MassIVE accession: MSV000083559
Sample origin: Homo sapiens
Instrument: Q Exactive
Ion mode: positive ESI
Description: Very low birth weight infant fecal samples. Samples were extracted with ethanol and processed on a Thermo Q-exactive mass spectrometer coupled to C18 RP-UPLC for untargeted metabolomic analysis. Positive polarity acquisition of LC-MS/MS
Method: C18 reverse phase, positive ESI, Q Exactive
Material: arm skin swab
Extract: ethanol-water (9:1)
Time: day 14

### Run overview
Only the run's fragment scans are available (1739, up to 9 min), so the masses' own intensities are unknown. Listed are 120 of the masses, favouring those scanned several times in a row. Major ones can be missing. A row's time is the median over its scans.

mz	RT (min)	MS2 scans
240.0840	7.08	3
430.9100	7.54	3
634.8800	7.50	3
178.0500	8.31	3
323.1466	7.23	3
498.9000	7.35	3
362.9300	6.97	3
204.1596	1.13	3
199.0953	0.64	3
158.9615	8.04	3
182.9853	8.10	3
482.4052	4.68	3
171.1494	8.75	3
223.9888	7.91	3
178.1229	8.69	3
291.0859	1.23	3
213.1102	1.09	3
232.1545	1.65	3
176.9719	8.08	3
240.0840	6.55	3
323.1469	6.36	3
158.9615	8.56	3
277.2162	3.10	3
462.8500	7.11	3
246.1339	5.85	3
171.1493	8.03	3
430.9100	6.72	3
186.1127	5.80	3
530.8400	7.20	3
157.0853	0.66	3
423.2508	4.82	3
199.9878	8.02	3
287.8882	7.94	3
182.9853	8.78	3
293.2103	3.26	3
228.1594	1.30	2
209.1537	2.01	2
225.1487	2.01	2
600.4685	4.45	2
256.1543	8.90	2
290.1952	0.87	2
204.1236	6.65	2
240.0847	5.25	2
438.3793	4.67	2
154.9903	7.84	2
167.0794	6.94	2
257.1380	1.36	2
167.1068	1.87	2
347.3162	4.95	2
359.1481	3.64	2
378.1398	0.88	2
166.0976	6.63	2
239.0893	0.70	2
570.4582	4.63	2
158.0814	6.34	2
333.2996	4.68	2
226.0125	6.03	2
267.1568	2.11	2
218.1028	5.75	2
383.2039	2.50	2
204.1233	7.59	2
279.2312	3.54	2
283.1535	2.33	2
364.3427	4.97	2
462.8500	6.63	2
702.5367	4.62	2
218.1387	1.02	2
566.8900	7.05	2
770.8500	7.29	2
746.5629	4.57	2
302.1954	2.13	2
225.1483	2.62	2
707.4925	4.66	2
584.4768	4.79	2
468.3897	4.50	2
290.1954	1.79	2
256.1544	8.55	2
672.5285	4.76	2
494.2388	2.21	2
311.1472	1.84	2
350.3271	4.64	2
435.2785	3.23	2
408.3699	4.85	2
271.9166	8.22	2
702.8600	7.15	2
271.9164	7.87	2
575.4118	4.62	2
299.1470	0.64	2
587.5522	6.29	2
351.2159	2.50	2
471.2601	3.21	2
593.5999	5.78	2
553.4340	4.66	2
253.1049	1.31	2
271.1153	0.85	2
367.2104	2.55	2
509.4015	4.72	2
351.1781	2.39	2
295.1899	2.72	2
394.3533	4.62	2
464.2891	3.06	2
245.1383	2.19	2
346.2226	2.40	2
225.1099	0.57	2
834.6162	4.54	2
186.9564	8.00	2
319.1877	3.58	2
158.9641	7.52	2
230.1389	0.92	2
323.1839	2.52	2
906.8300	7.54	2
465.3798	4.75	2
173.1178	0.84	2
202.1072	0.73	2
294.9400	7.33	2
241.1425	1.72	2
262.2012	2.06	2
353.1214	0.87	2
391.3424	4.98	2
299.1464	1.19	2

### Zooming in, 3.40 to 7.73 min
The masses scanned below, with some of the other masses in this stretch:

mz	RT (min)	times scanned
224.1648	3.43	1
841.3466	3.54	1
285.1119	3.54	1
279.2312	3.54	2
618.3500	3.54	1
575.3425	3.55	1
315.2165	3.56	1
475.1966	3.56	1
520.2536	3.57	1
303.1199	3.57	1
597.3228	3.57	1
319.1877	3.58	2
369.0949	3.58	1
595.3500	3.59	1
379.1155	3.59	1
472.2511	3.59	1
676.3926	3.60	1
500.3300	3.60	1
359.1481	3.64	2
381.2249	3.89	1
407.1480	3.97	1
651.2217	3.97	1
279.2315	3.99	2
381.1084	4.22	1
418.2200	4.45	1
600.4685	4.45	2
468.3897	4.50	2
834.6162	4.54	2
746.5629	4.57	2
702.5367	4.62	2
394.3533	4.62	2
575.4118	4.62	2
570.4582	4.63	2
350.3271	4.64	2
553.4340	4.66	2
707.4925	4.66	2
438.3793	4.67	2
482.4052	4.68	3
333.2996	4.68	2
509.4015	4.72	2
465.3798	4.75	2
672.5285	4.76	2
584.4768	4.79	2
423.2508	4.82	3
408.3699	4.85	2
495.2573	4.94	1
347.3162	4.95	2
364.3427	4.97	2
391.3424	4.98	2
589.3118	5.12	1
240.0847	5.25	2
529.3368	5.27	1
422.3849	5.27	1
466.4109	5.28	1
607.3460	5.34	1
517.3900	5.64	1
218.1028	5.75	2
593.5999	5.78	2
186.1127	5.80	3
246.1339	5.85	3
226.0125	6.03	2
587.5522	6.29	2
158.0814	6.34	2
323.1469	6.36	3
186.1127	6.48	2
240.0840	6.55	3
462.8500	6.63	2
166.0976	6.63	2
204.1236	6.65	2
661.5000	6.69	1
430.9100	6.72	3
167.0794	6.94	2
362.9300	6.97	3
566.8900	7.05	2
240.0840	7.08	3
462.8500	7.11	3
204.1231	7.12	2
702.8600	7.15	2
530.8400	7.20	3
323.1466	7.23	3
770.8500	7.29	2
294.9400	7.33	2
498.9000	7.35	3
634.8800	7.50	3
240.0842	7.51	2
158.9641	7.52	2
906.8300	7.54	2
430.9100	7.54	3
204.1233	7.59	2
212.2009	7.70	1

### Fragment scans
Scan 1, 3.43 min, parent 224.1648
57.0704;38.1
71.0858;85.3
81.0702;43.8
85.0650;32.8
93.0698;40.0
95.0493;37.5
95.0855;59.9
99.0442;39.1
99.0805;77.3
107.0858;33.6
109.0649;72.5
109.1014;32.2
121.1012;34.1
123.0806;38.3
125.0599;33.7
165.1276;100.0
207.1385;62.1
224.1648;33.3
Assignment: Ion formula C13H22NO2+; adduct and structure open.
Peak formulas, by exact mass: m/z 57.0704 C4H9+ | m/z 71.0858 C5H11+ | m/z 81.0702 C6H9+ | m/z 85.0650 C5H9O+ | m/z 93.0698 C7H9+ | m/z 95.0493 C6H7O+ | m/z 95.0855 C7H11+ | m/z 99.0442 C5H7O2+ | m/z 99.0805 C6H11O+ | m/z 107.0858 C8H11+ | m/z 109.0649 C7H9O+ | m/z 109.1014 C8H13+ | m/z 121.1012 C9H13+ | m/z 123.0806 C8H11O+ | m/z 125.0599 C7H9O2+ | m/z 165.1276 C11H17O+ | m/z 207.1385 C13H19O2+ | m/z 224.1648 C13H22NO2+ precursor

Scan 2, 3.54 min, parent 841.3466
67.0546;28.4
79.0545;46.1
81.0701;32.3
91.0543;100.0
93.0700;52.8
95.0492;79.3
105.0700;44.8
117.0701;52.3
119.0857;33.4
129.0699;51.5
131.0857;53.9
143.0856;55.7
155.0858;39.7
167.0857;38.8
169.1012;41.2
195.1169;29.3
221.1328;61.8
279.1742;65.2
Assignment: By mass alone: 169.1012 C13H13+, 155.0858 C12H11+, 143.0856 C11H11+, 131.0857 C10H11+, 129.0699 C10H9+, 119.0857 C9H11+, 117.0701 C9H9+, 105.0700 C8H9+, 93.0700 C7H9+, 91.0543 C7H7+, 81.0701 C6H9+, 79.0545 C6H7+, 67.0546 C5H7+. Often a marker: 91.0543 (benzyl or tropylium); isomers are possible. Formula: undetermined. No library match.

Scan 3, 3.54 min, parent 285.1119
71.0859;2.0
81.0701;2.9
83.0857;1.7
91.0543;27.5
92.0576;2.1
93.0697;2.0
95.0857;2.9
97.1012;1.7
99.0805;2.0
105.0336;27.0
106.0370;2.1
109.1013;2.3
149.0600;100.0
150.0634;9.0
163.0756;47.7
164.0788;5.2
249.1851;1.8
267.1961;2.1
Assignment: [M+H]+ of C17H16O4; best candidate, uncertain: 2-(2-phenylacetyl)oxyethyl benzoate, O=C(Cc1ccccc1)OCCOC(=O)c1ccccc1. Class: Benzene and substituted derivatives.
Peak formulas, by exact mass: m/z 91.0543 C7H7+ | m/z 105.0336 C7H5O+ | m/z 149.0600 C9H9O2+ | m/z 163.0756 C10H11O2+
Candidates for C17H16O4 [M+H]+, with the chance of each: 2-(2-phenylacetyl)oxyethyl benzoate, O=C(Cc1ccccc1)OCCOC(=O)c1ccccc1 (0.52) | something else (0.48)

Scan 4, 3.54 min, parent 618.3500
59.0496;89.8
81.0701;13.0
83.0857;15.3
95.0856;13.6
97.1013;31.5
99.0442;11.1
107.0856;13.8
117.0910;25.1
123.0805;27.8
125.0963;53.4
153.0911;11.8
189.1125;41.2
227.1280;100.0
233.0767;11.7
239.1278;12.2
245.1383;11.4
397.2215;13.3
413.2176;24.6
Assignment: Tentative composition C30H52NO12+. This ion alone may not settle the call.
Peak formulas, by exact mass: m/z 59.0496 C3H7O+ | m/z 81.0701 C6H9+ | m/z 83.0857 C6H11+ | m/z 95.0856 C7H11+ | m/z 97.1013 C7H13+ | m/z 99.0442 C5H7O2+ | m/z 107.0856 C8H11+ | m/z 117.0910 C6H13O2+ | m/z 123.0805 C8H11O+ | m/z 125.0963 C8H13O+ | m/z 153.0911 C9H13O2+ | m/z 189.1125 C9H17O4+ | m/z 227.1280 C12H19O4+ | m/z 239.1278 C13H19O4+ | m/z 245.1383 C12H21O5+ | m/z 397.2215 C21H33O7+ | m/z 413.2176 C21H33O8+

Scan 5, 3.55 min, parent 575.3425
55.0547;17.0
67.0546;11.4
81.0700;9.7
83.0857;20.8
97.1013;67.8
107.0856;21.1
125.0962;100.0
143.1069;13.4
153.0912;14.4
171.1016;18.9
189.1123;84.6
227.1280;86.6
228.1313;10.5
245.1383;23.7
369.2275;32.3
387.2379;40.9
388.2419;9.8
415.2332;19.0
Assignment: Tentative composition C29H51O11+.
Peak formulas, by exact mass: m/z 55.0547 C4H7+ | m/z 67.0546 C5H7+ | m/z 81.0700 C6H9+ | m/z 83.0857 C6H11+ | m/z 97.1013 C7H13+ | m/z 107.0856 C8H11+ | m/z 125.0962 C8H13O+ | m/z 143.1069 C8H15O2+ | m/z 153.0912 C9H13O2+ | m/z 171.1016 C9H15O3+ | m/z 189.1123 C9H17O4+ | m/z 227.1280 C12H19O4+ | m/z 245.1383 C12H21O5+ | m/z 369.2275 C20H33O6+ | m/z 387.2379 C20H35O7+ | m/z 415.2332 C21H35O8+

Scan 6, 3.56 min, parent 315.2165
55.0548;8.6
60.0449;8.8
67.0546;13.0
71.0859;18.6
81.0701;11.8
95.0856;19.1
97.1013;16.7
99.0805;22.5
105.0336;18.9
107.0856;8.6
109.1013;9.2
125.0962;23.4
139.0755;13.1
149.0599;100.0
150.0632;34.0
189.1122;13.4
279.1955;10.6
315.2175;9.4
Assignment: Ion C17H31O5+, likely [M+H]+ of C17H30O5; structure open.
Peak formulas, by exact mass: m/z 55.0548 C4H7+ | m/z 67.0546 C5H7+ | m/z 71.0859 C5H11+ | m/z 81.0701 C6H9+ | m/z 95.0856 C7H11+ | m/z 97.1013 C7H13+ | m/z 99.0805 C6H11O+ | m/z 105.0336 C7H5O+ | m/z 107.0856 C8H11+ | m/z 109.1013 C8H13+ | m/z 125.0962 C8H13O+ | m/z 139.0755 C8H11O2+ | m/z 149.0599 C9H9O2+ | m/z 189.1122 C9H17O4+ | m/z 279.1955 C17H27O3+ | m/z 315.2175 C17H31O5+ precursor

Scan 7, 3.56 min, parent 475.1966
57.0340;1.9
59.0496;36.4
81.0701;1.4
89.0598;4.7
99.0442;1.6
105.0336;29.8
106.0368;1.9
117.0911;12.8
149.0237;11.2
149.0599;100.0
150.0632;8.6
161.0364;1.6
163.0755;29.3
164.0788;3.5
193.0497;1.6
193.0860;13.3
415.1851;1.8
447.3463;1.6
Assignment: Tentative composition C25H31O9+. A better scan would help confirm this.
Peak formulas, by exact mass: m/z 59.0496 C3H7O+ | m/z 89.0598 C4H9O2+ | m/z 105.0336 C7H5O+ | m/z 117.0911 C6H13O2+ | m/z 149.0237 C8H5O3+ | m/z 149.0599 C9H9O2+ | m/z 163.0755 C10H11O2+ | m/z 193.0860 C11H13O3+

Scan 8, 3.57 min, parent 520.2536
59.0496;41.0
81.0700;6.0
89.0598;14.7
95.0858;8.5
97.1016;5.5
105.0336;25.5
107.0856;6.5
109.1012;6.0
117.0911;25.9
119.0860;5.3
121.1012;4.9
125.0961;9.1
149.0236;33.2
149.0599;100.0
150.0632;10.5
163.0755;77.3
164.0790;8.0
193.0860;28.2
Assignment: Tentative composition C27H38NO9+.
Peak formulas, by exact mass: m/z 59.0496 C3H7O+ | m/z 81.0700 C6H9+ | m/z 89.0598 C4H9O2+ | m/z 95.0858 C7H11+ | m/z 97.1016 C7H13+ | m/z 105.0336 C7H5O+ | m/z 107.0856 C8H11+ | m/z 109.1012 C8H13+ | m/z 117.0911 C6H13O2+ | m/z 119.0860 C9H11+ | m/z 121.1012 C9H13+ | m/z 125.0961 C8H13O+ | m/z 149.0236 C8H5O3+ | m/z 149.0599 C9H9O2+ | m/z 163.0755 C10H11O2+ | m/z 193.0860 C11H13O3+

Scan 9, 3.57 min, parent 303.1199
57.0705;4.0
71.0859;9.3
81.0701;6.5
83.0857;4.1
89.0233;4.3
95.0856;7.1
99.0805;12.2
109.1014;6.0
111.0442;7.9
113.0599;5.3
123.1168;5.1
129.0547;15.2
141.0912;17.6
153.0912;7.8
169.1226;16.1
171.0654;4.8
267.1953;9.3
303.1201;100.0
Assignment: Tentative composition C15H20NaO5+.
Peak formulas, by exact mass: m/z 57.0705 C4H9+ | m/z 71.0859 C5H11+ | m/z 81.0701 C6H9+ | m/z 83.0857 C6H11+ | m/z 89.0233 C3H5O3+ | m/z 95.0856 C7H11+ | m/z 99.0805 C6H11O+ | m/z 109.1014 C8H13+ | m/z 111.0442 C6H7O2+ | m/z 113.0599 C6H9O2+ | m/z 123.1168 C9H15+ | m/z 129.0547 C6H9O3+ | m/z 141.0912 C8H13O2+ | m/z 153.0912 C9H13O2+ | m/z 169.1226 C10H17O2+ | m/z 171.0654 C8H11O4+ | m/z 303.1201 C15H20NaO5+ precursor

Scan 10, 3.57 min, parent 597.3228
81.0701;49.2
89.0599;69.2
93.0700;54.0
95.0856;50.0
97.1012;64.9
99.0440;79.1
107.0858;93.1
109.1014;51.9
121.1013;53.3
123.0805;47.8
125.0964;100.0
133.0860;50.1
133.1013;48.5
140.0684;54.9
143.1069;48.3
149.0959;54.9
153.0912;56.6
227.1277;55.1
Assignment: Tentative composition C29H50NaO11+.
Peak formulas, by exact mass: m/z 81.0701 C6H9+ | m/z 89.0599 C4H9O2+ | m/z 93.0700 C7H9+ | m/z 95.0856 C7H11+ | m/z 97.1012 C7H13+ | m/z 99.0440 C5H7O2+ | m/z 107.0858 C8H11+ | m/z 109.1014 C8H13+ | m/z 121.1013 C9H13+ | m/z 123.0805 C8H11O+ | m/z 125.0964 C8H13O+ | m/z 133.0860 C6H13O3+ | m/z 133.1013 C10H13+ | m/z 143.1069 C8H15O2+ | m/z 149.0959 C10H13O+ | m/z 153.0912 C9H13O2+ | m/z 227.1277 C12H19O4+

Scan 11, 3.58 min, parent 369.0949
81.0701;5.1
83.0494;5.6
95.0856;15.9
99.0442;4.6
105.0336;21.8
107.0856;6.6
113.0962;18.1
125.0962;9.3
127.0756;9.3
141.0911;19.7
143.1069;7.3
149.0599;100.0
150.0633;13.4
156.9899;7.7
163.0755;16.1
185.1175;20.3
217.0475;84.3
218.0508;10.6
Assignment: Tentative composition C18H18NaO7+. This ion alone may not settle the call.
Peak formulas, by exact mass: m/z 81.0701 C6H9+ | m/z 83.0494 C5H7O+ | m/z 95.0856 C7H11+ | m/z 99.0442 C5H7O2+ | m/z 105.0336 C7H5O+ | m/z 107.0856 C8H11+ | m/z 113.0962 C7H13O+ | m/z 125.0962 C8H13O+ | m/z 127.0756 C7H11O2+ | m/z 141.0911 C8H13O2+ | m/z 149.0599 C9H9O2+ | m/z 163.0755 C10H11O2+ | m/z 217.0475 C10H10NaO4+

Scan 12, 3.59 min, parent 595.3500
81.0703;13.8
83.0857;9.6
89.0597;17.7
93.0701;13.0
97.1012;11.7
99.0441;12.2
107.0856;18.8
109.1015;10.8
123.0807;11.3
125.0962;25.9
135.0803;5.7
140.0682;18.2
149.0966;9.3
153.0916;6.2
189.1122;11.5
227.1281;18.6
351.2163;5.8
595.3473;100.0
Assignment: Tentative composition C32H51O10+. A better scan would help confirm this.
Peak formulas, by exact mass: m/z 81.0703 C6H9+ | m/z 83.0857 C6H11+ | m/z 89.0597 C4H9O2+ | m/z 93.0701 C7H9+ | m/z 97.1012 C7H13+ | m/z 99.0441 C5H7O2+ | m/z 107.0856 C8H11+ | m/z 109.1015 C8H13+ | m/z 123.0807 C8H11O+ | m/z 125.0962 C8H13O+ | m/z 135.0803 C9H11O+ | m/z 149.0966 C10H13O+ | m/z 153.0916 C9H13O2+ | m/z 189.1122 C9H17O4+ | m/z 227.1281 C12H19O4+ | m/z 351.2163 C20H31O5+ | m/z 595.3473 C32H51O10+ precursor

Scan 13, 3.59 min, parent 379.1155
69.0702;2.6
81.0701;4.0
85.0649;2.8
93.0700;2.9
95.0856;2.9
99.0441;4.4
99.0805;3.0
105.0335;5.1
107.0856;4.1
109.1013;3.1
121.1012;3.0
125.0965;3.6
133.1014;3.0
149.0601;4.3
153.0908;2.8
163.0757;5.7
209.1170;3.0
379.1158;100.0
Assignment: Ion C20H20NaO6+, likely [M+Na]+ of C20H20O6; structure open. A better scan would help confirm this.
Peak formulas, by exact mass: m/z 69.0702 C5H9+ | m/z 81.0701 C6H9+ | m/z 85.0649 C5H9O+ | m/z 93.0700 C7H9+ | m/z 95.0856 C7H11+ | m/z 99.0441 C5H7O2+ | m/z 99.0805 C6H11O+ | m/z 105.0335 C7H5O+ | m/z 107.0856 C8H11+ | m/z 109.1013 C8H13+ | m/z 121.1012 C9H13+ | m/z 125.0965 C8H13O+ | m/z 133.1014 C10H13+ | m/z 149.0601 C9H9O2+ | m/z 153.0908 C9H13O2+ | m/z 163.0757 C10H11O2+ | m/z 209.1170 C12H17O3+ | m/z 379.1158 C20H20NaO6+ precursor
Candidates for C20H20O6 [M+Na]+, with the chance of each: Pluviatilol, COc1cc(C2OCC3C(c4ccc5c(c4)OCO5)OCC23)ccc1O (0.12) | something else (0.88)

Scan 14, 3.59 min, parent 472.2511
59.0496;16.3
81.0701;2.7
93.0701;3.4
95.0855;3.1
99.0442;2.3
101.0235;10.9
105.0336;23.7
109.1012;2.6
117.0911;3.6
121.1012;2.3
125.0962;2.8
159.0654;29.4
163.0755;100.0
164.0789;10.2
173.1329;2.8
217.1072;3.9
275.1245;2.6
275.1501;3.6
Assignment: By mass alone: 101.0235 C4H5O3+, 59.0496 C3H7O+. Formula: undetermined. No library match.

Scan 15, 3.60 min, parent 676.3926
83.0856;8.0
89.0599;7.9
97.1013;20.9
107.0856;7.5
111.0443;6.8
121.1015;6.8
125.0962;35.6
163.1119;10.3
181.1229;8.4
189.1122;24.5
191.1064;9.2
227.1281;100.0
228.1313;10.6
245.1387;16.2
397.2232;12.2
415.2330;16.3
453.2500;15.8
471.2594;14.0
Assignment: By mass alone: 121.1015 C9H13+, 107.0856 C8H11+, 97.1013 C7H13+, 89.0599 C4H9O2+, 83.0856 C6H11+. Ranked ion formulas (unconfirmed): C33H58NO13+, score 0.09. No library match.

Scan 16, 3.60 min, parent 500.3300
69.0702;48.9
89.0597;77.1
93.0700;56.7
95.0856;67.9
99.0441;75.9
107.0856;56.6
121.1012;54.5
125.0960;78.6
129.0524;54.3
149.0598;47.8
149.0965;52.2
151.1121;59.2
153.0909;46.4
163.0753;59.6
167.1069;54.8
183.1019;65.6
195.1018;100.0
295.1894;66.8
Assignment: By mass alone: 149.0965 C10H13O+, 121.1012 C9H13+, 107.0856 C8H11+, 95.0856 C7H11+, 93.0700 C7H9+, 89.0597 C4H9O2+, 69.0702 C5H9+. Often a marker: 89.0597 (polyethylene glycol unit); isomers are possible. Formula: undetermined. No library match.

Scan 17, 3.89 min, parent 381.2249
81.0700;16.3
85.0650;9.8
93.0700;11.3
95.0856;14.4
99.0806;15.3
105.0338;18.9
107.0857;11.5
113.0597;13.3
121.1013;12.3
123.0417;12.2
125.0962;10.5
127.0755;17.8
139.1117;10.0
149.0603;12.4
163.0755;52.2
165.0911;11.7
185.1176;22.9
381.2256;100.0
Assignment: Ion formula C19H34NaO6+; adduct and structure open. This ion alone may not settle the call.
Peak formulas, by exact mass: m/z 81.0700 C6H9+ | m/z 85.0650 C5H9O+ | m/z 93.0700 C7H9+ | m/z 95.0856 C7H11+ | m/z 99.0806 C6H11O+ | m/z 105.0338 C7H5O+ | m/z 107.0857 C8H11+ | m/z 113.0597 C6H9O2+ | m/z 121.1013 C9H13+ | m/z 123.0417 C5H8NaO2+ | m/z 125.0962 C8H13O+ | m/z 127.0755 C7H11O2+ | m/z 139.1117 C9H15O+ | m/z 149.0603 C9H9O2+ | m/z 163.0755 C10H11O2+ | m/z 165.0911 C10H13O2+ | m/z 185.1176 C10H17O3+ | m/z 381.2256 C19H34NaO6+ precursor

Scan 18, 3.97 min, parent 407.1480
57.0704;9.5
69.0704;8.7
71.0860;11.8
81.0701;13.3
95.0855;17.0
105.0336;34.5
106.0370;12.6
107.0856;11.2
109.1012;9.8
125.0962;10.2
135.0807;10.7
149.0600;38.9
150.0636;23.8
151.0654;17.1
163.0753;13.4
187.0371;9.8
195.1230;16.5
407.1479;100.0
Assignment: By mass alone: 109.1012 C8H13+, 107.0856 C8H11+, 95.0855 C7H11+, 81.0701 C6H9+, 71.0860 C5H11+, 69.0704 C5H9+, 57.0704 C4H9+. Formula: undetermined. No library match.

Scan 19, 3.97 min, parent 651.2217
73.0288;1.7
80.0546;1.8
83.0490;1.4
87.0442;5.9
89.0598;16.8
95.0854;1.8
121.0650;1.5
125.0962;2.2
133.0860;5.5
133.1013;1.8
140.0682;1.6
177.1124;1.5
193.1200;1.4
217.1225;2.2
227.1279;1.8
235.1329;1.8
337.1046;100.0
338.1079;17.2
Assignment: Tentative composition C36H36NaO10+.
Peak formulas, by exact mass: m/z 87.0442 C4H7O2+ | m/z 337.1046 C18H18NaO5+

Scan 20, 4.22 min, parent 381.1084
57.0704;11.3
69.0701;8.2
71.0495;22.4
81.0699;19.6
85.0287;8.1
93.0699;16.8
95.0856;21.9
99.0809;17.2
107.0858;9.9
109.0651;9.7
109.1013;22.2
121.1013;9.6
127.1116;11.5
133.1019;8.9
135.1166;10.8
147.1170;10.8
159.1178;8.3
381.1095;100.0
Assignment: Level 4: C20H22O5 | [M+K]+.
Peak formulas, by exact mass: m/z 57.0704 C4H9+ | m/z 69.0701 C5H9+ | m/z 71.0495 C4H7O+ | m/z 81.0699 C6H9+ | m/z 85.0287 C4H5O2+ | m/z 93.0699 C7H9+ | m/z 95.0856 C7H11+ | m/z 99.0809 C6H11O+ | m/z 107.0858 C8H11+ | m/z 109.0651 C7H9O+ | m/z 109.1013 C8H13+ | m/z 121.1013 C9H13+ | m/z 127.1116 C8H15O+ | m/z 133.1019 C10H13+ | m/z 135.1166 C10H15+ | m/z 147.1170 C11H15+ | m/z 159.1178 C12H15+ | m/z 381.1095 C20H22KO5+ precursor

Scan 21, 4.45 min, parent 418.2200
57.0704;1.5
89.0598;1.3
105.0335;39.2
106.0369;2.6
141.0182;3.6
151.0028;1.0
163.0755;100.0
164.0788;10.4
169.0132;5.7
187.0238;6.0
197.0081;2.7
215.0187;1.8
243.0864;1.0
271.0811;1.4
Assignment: Ion C23H32NO6+, likely [M+NH4]+ of C23H28O6; structure open. Class: Benzene and substituted derivatives.
Peak formulas, by exact mass: m/z 105.0335 C7H5O+ | m/z 163.0755 C10H11O2+ | m/z 169.0132 C7H5O5+ | m/z 187.0238 C7H7O6+
Candidates for C23H28O6 [M+NH4]+, with the chance of each: 2-[2-(2-benzoyloxypropoxy)propoxy]propyl benzoate, CC(COC(=O)c1ccccc1)OCC(C)OCC(C)OC(=O)c1ccccc1 (0.49) | 3-[3-(3-benzoyloxypropoxy)propoxy]propyl benzoate, O=C(OCCCOCCCOCCCOC(=O)c1ccccc1)c1ccccc1 (0.06) | CC(COC(=O)c1ccccc1)OCC(C)OC(C)COC(=O)c1ccccc1 (in silico) (0.03) | something else (0.42)

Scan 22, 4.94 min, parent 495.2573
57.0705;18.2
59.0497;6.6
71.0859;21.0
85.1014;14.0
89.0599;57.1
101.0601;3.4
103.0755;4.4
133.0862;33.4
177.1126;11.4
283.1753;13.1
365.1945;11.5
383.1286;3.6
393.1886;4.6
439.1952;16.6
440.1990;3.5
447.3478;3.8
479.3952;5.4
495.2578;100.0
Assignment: Ion C24H40NaO9+, likely [M+Na]+ of C24H40O9; structure open. Class: Carboxylic acids and derivatives. This ion alone may not settle the call.
Peak formulas, by exact mass: m/z 57.0705 C4H9+ | m/z 59.0497 C3H7O+ | m/z 71.0859 C5H11+ | m/z 85.1014 C6H13+ | m/z 89.0599 C4H9O2+ | m/z 101.0601 C5H9O2+ | m/z 103.0755 C5H11O2+ | m/z 133.0862 C6H13O3+ | m/z 177.1126 C8H17O4+ | m/z 283.1753 C12H27O7+ | m/z 393.1886 C19H30NaO7+ | m/z 439.1952 C20H32NaO9+ | m/z 495.2578 C24H40NaO9+ precursor

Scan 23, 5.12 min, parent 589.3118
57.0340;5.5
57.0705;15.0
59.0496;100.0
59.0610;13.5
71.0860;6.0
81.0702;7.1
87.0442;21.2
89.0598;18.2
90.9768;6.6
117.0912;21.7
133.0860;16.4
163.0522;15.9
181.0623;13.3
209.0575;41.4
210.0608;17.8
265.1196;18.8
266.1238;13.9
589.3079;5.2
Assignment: By mass alone: 89.0598 C4H9O2+, 87.0442 C4H7O2+, 81.0702 C6H9+, 71.0860 C5H11+, 59.0610 C2H7N2+, 59.0496 C3H7O+, 57.0705 C4H9+, 57.0340 C3H5O+. Often a marker: 89.0598 (polyethylene glycol unit); isomers are possible. Formula: undetermined. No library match.

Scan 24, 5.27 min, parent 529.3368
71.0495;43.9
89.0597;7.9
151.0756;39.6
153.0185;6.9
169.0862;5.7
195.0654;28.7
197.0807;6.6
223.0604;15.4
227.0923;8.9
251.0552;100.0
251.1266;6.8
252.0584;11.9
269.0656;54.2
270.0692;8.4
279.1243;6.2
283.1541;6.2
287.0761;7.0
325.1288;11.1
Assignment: By mass alone: 89.0597 C4H9O2+, 71.0495 C4H7O+. Formula: undetermined. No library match.

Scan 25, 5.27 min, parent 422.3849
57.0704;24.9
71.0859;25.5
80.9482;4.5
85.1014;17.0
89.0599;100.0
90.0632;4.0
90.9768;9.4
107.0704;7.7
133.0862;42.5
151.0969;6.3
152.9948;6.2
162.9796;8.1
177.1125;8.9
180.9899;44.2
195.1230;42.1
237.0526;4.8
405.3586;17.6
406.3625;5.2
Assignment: Tentatively 2-[2-[2-(2-pentadecoxyethoxy)ethoxy]ethoxy]ethanol, CCCCCCCCCCCCCCCOCCOCCOCCOCCO or a related isomer (C23H48O5, [M+NH4]+). Class: Organooxygen compounds.
Peak formulas, by exact mass: m/z 57.0704 C4H9+ | m/z 71.0859 C5H11+ | m/z 85.1014 C6H13+ | m/z 107.0704 C4H11O3+ | m/z 151.0969 C6H15O4+ | m/z 195.1230 C8H19O5+ | m/z 405.3586 C23H49O5+

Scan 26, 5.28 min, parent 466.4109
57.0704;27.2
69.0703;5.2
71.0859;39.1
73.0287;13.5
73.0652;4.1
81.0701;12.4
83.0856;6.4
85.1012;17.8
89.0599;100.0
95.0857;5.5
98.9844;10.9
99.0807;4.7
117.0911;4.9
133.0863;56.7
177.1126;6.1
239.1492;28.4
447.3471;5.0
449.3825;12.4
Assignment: Tentatively CCCCCCCCCCCCCCCOCCOCCOCCOCCOCCO or a related isomer (C25H52O6, [M+NH4]+). Class: Organooxygen compounds.
Peak formulas, by exact mass: m/z 57.0704 C4H9+ | m/z 69.0703 C5H9+ | m/z 71.0859 C5H11+ | m/z 73.0287 C3H5O2+ | m/z 73.0652 C4H9O+ | m/z 81.0701 C6H9+ | m/z 83.0856 C6H11+ | m/z 85.1012 C6H13+ | m/z 95.0857 C7H11+ | m/z 99.0807 C6H11O+ | m/z 117.0911 C6H13O2+ | m/z 239.1492 C10H23O6+ | m/z 449.3825 C25H53O6+

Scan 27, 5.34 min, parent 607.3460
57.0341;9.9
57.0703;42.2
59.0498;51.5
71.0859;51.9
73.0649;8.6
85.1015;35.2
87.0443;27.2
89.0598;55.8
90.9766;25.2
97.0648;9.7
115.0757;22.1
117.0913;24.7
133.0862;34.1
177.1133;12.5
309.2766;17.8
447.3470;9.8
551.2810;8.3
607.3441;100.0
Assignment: By mass alone: 89.0598 C4H9O2+, 87.0443 C4H7O2+, 85.1015 C6H13+, 71.0859 C5H11+, 59.0498 C3H7O+, 57.0703 C4H9+, 57.0341 C3H5O+. Often a marker: 89.0598 (polyethylene glycol unit); isomers are possible. Ranked ion formulas (unconfirmed): C31H52NaO10+, score 0.11. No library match.

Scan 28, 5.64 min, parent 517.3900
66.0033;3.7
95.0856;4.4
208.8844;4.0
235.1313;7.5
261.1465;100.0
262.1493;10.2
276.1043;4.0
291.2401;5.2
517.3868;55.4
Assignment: Ion C30H54NaO5+, likely [M+Na]+ of C30H54O5; structure open.
Peak formulas, by exact mass: m/z 95.0856 C7H11+ | m/z 235.1313 C12H20NaO3+ | m/z 261.1465 C14H22NaO3+ | m/z 517.3868 C30H54NaO5+ precursor

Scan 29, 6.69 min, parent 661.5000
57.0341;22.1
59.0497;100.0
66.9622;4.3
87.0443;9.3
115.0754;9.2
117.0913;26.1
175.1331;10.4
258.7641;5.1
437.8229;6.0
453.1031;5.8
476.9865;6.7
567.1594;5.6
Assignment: By mass alone: 87.0443 C4H7O2+, 59.0497 C3H7O+, 57.0341 C3H5O+. Ranked ion formulas (unconfirmed): C35H69N2O9+, score 0.21; C40H69O7+, score 0.10. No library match.

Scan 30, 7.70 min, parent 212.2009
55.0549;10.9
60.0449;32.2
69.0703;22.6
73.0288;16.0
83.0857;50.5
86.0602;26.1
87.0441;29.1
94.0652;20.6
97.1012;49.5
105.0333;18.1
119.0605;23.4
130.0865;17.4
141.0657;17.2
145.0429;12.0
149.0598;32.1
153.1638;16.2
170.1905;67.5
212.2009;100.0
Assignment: Ion formula C13H26NO+; adduct and structure open.
Peak formulas, by exact mass: m/z 55.0549 C4H7+ | m/z 60.0449 C2H6NO+ | m/z 69.0703 C5H9+ | m/z 83.0857 C6H11+ | m/z 86.0602 C4H8NO+ | m/z 94.0652 C6H8N+ | m/z 97.1012 C7H13+ | m/z 153.1638 C11H21+ | m/z 170.1905 C11H24N+ | m/z 212.2009 C13H26NO+ precursor

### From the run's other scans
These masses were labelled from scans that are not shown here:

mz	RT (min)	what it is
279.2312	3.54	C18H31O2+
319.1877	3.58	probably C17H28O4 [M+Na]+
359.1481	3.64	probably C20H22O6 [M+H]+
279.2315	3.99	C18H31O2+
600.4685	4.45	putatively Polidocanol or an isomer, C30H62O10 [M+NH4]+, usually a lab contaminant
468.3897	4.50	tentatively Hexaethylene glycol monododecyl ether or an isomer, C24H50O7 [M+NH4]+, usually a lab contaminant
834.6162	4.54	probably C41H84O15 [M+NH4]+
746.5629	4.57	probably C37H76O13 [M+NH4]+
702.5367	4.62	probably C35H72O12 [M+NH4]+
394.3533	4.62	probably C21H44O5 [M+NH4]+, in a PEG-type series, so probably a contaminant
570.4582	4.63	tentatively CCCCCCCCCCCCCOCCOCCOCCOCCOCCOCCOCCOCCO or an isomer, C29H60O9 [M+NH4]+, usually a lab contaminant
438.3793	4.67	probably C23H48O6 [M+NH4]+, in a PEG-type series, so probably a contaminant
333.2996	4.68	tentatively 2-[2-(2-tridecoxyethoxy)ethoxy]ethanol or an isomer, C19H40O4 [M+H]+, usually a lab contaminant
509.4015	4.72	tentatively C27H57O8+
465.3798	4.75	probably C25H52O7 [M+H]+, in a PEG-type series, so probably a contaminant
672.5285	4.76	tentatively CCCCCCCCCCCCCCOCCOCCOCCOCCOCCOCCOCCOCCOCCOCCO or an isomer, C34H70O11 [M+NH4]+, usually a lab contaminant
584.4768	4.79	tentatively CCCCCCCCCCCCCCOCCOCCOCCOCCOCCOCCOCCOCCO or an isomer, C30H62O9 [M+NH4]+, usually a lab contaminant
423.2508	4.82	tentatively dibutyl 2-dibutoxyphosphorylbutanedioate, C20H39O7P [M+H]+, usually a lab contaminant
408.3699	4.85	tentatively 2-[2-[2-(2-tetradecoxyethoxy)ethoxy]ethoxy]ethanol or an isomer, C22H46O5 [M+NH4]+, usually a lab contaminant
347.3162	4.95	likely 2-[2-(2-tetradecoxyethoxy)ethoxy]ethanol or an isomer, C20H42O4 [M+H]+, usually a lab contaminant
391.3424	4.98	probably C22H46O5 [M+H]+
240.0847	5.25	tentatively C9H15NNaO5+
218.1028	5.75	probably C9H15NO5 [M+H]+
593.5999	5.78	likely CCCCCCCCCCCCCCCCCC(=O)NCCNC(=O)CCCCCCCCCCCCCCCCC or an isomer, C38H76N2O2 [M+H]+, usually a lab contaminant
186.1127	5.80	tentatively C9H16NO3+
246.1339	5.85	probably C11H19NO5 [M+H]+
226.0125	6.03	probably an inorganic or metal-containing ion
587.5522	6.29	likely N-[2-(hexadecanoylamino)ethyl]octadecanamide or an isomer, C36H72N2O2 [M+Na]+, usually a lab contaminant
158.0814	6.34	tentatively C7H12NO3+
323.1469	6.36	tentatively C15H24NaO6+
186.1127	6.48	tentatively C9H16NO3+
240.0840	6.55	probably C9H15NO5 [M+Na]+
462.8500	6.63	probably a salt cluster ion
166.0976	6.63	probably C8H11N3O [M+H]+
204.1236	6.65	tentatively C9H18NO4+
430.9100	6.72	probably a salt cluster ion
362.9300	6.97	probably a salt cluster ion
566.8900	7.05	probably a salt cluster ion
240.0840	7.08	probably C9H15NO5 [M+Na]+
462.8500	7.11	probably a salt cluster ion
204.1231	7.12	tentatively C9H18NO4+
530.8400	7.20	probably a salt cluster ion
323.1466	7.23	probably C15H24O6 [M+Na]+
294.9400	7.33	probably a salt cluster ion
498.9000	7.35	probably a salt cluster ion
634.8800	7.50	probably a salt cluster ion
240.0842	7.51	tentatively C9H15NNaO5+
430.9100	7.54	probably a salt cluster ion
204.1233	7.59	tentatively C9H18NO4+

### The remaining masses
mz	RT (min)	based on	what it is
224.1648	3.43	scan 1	C13H22NO2+
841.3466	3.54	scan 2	unknown
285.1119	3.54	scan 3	tentatively 2-(2-phenylacetyl)oxyethyl benzoate, C17H16O4 [M+H]+
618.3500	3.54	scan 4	tentatively C30H52NO12+
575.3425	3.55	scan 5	tentatively C29H51O11+
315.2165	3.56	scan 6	probably C17H30O5 [M+H]+
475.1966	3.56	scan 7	tentatively C25H31O9+
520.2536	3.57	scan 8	tentatively C27H38NO9+
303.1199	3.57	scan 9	tentatively C15H20NaO5+
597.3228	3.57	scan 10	tentatively C29H50NaO11+
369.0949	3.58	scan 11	tentatively C18H18NaO7+
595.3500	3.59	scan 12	tentatively C32H51O10+
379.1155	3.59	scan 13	probably C20H20O6 [M+Na]+
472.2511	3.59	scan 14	unknown
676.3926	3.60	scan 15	unknown
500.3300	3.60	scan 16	unknown
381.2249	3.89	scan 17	probably C19H34NaO6+
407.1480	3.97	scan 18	unknown
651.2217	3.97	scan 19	tentatively C36H36NaO10+
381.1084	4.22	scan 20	probably C20H22O5 [M+K]+
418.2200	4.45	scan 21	probably C23H28O6 [M+NH4]+
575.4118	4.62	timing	probably [M+Na]+ of the molecule that gives 570.4582 (tentatively CCCCCCCCCCCCCOCCOCCOCCOCCOCCOCCOCCOCCO or an isomer), usually a lab contaminant
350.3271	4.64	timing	probably [M+NH4]+ of the molecule that gives 333.2996 (tentatively 2-[2-(2-tridecoxyethoxy)ethoxy]ethanol or an isomer), usually a lab contaminant
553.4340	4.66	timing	probably [M+H]+ of the molecule that gives 570.4582 (tentatively CCCCCCCCCCCCCOCCOCCOCCOCCOCCOCCOCCOCCO or an isomer), usually a lab contaminant
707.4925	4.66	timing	probably [M+Na]+ of the molecule that gives 702.5367 (C35H72O12)
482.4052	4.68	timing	probably [M+NH4]+ of the molecule that gives 465.3798 (C25H52O7), in a PEG-type series, so probably a contaminant
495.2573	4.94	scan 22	probably C24H40O9 [M+Na]+
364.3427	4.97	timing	probably [M+NH4]+ of the molecule that gives 347.3162 (likely 2-[2-(2-tetradecoxyethoxy)ethoxy]ethanol or an isomer), usually a lab contaminant
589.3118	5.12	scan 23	unknown
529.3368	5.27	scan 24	unknown
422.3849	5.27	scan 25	tentatively 2-[2-[2-(2-pentadecoxyethoxy)ethoxy]ethoxy]ethanol or an isomer, C23H48O5 [M+NH4]+, usually a lab contaminant
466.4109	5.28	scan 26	tentatively CCCCCCCCCCCCCCCOCCOCCOCCOCCOCCO or an isomer, C25H52O6 [M+NH4]+, usually a lab contaminant
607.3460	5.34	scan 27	unknown
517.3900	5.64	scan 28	probably C30H54O5 [M+Na]+
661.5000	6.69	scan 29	unknown
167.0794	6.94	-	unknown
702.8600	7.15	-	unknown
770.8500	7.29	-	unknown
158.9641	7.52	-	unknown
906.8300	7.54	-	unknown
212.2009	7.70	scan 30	C13H26NO+

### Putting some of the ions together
- At 4.62 min, 2 masses probably come from one molecule, C35H72O12: 702.5367 [M+NH4]+ and 707.4925 [M+Na]+.
- At 4.63 min, 3 masses probably come from one molecule, tentatively CCCCCCCCCCCCCOCCOCCOCCOCCOCCOCCOCCOCCO or an isomer (C29H60O9), usually a lab contaminant: 570.4582 [M+NH4]+, 553.4340 [M+H]+ and 575.4118 [M+Na]+.
- At 4.68 min, 2 masses probably come from one molecule, tentatively 2-[2-(2-tridecoxyethoxy)ethoxy]ethanol or an isomer (C19H40O4), usually a lab contaminant: 333.2996 [M+H]+ and 350.3271 [M+NH4]+.
- At 4.75 min, 2 masses probably come from one molecule, C25H52O7, in a PEG-type series, so probably a contaminant: 465.3798 [M+H]+ and 482.4052 [M+NH4]+.
- At 4.95 min, 2 masses probably come from one molecule, likely 2-[2-(2-tetradecoxyethoxy)ethoxy]ethanol or an isomer (C20H42O4), usually a lab contaminant: 347.3162 [M+H]+ and 364.3427 [M+NH4]+.